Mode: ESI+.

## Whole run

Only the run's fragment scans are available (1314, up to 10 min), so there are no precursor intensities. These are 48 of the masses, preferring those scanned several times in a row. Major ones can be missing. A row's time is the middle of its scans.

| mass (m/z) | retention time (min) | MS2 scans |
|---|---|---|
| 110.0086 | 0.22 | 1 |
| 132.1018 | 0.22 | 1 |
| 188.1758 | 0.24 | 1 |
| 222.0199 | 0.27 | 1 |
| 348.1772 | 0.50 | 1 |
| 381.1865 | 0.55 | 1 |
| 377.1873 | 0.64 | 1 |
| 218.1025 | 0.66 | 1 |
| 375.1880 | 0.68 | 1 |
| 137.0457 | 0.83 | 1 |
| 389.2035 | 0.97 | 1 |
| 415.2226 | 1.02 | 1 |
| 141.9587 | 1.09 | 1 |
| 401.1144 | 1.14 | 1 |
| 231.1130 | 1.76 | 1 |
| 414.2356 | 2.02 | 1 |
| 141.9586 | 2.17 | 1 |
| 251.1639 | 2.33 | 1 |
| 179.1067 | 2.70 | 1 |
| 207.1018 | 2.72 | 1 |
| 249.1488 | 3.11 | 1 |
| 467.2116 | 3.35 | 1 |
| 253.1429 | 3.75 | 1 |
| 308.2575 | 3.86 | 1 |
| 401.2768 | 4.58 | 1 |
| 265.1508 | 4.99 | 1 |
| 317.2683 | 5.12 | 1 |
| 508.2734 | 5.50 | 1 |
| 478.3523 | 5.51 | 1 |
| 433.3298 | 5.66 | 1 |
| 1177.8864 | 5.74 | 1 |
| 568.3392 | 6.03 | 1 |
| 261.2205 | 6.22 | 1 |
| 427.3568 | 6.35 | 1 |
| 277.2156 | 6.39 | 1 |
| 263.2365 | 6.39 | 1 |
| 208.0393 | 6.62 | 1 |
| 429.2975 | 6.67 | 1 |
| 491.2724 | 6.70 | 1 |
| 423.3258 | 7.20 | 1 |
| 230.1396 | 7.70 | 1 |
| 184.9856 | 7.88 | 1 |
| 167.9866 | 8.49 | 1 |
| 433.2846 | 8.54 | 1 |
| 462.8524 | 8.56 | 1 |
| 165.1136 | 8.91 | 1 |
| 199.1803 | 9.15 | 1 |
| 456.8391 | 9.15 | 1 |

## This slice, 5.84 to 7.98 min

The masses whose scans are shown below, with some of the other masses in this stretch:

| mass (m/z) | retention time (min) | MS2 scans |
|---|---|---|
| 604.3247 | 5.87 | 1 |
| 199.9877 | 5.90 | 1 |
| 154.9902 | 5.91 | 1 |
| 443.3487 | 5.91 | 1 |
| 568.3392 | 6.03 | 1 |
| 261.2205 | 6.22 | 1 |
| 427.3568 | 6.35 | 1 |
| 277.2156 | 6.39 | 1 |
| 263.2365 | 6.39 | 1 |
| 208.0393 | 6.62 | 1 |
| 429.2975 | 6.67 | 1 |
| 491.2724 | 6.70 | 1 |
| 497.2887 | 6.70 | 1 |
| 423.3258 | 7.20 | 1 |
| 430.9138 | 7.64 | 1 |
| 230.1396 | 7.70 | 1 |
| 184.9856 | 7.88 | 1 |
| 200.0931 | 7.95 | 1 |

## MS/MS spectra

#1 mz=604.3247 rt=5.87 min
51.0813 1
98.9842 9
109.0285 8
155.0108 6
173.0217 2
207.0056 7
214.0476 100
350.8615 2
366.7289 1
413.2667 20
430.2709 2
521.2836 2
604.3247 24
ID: Likely formula C34H47NO7 ([M+Na]+, ion C34H47NNaO7+). This scan alone may not settle the call. Estimated probability 0.78.
Peaks: 604.3247 C34H47NNaO7+ precursor; 214.0476 C10H9NNaO3+; 109.0285 C6H5O2+
Possible structures for C34H47NO7 [M+Na]+ (probability): CC(CCC(=O)O)C1CCC2C3C(O)CC4CC(OC(=O)CC5C(=O)Nc6ccccc65)CCC4(C)C3CC(O)C12C (in silico), p=14%; other, p=86%

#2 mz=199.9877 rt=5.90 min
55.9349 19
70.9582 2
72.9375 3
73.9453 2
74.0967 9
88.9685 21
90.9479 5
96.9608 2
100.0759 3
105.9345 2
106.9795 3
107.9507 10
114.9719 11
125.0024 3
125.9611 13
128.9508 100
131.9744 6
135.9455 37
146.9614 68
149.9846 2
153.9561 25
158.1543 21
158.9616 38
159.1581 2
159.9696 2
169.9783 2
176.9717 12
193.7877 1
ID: Reads as inorganic or metal-containing ion. Estimated probability 0.80.

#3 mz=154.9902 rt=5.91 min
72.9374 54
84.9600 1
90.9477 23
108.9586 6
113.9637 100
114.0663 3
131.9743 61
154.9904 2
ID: Reads as inorganic or metal-containing ion. Estimated probability 0.80.

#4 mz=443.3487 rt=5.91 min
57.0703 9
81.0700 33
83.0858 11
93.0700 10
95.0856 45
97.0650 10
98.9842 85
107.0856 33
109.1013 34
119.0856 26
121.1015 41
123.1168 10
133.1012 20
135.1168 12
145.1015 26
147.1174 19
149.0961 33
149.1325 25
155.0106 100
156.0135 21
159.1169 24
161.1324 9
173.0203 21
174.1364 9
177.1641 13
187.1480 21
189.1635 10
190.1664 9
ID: Best ion formula, uncertain: C29H47O3+. Estimated probability 0.54.
Peaks: 189.1635 C14H21+; 187.1480 C14H19+; 177.1641 C13H21+; 161.1324 C12H17+; 159.1169 C12H15+; 149.1325 C11H17+; 149.0961 C10H13O+; 147.1174 C11H15+; 145.1015 C11H13+; 135.1168 C10H15+; 133.1012 C10H13+; 123.1168 C9H15+; 121.1015 C9H13+; 119.0856 C9H11+; 109.1013 C8H13+; 107.0856 C8H11+; 97.0650 C6H9O+; 95.0856 C7H11+; 93.0700 C7H9+; 83.0858 C6H11+; 81.0700 C6H9+; 57.0703 C4H9+

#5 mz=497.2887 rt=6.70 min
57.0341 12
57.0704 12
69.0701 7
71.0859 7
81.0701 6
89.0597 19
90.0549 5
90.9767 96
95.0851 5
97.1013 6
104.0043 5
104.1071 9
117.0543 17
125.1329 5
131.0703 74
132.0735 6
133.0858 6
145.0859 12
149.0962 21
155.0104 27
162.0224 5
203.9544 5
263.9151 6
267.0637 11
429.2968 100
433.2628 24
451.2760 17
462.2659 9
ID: Best ion formula, uncertain: C23H46O9P+. This scan alone may not settle the call. Estimated probability 0.55.
Peaks: 267.0637 C9H16O7P+; 155.0104 C3H8O5P+; 149.0962 C10H13O+; 145.0859 C7H13O3+; 133.0858 C6H13O3+; 131.0703 C6H11O3+; 125.1329 C9H17+; 117.0543 C5H9O3+; 97.1013 C7H13+; 95.0851 C7H11+; 89.0597 C4H9O2+; 81.0701 C6H9+; 71.0859 C5H11+; 69.0701 C5H9+; 57.0704 C4H9+; 57.0341 C3H5O+

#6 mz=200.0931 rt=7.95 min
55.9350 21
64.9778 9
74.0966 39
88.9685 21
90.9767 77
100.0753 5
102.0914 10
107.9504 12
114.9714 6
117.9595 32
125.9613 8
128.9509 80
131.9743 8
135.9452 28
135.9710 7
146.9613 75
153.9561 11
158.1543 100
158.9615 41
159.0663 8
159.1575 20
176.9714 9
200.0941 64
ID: Low-mass fragments fit 102.0914 C5H12NO+, 74.0966 C4H12N+.

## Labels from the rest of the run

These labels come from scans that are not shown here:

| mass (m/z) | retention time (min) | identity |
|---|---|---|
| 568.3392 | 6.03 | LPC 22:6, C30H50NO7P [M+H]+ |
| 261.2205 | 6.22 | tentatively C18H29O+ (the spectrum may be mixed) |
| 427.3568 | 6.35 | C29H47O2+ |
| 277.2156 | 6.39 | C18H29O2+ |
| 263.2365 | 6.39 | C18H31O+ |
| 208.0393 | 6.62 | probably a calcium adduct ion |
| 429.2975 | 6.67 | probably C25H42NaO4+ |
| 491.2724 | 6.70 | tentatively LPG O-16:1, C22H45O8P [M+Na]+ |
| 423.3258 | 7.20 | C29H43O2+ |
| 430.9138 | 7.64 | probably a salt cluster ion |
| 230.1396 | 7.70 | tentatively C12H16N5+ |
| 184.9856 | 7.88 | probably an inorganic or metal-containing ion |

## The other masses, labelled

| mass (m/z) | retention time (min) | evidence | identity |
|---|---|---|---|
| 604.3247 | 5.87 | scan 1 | probably C34H47NO7 [M+Na]+ |
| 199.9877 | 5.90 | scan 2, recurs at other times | probably an inorganic or metal-containing ion (perhaps background, or a peak's tail) |
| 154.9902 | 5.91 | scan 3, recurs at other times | probably an inorganic or metal-containing ion (perhaps background, or a peak's tail) |
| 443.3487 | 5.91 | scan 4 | tentatively C29H47O3+ |
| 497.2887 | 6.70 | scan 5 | tentatively C23H46O9P+ |
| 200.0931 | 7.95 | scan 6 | unknown |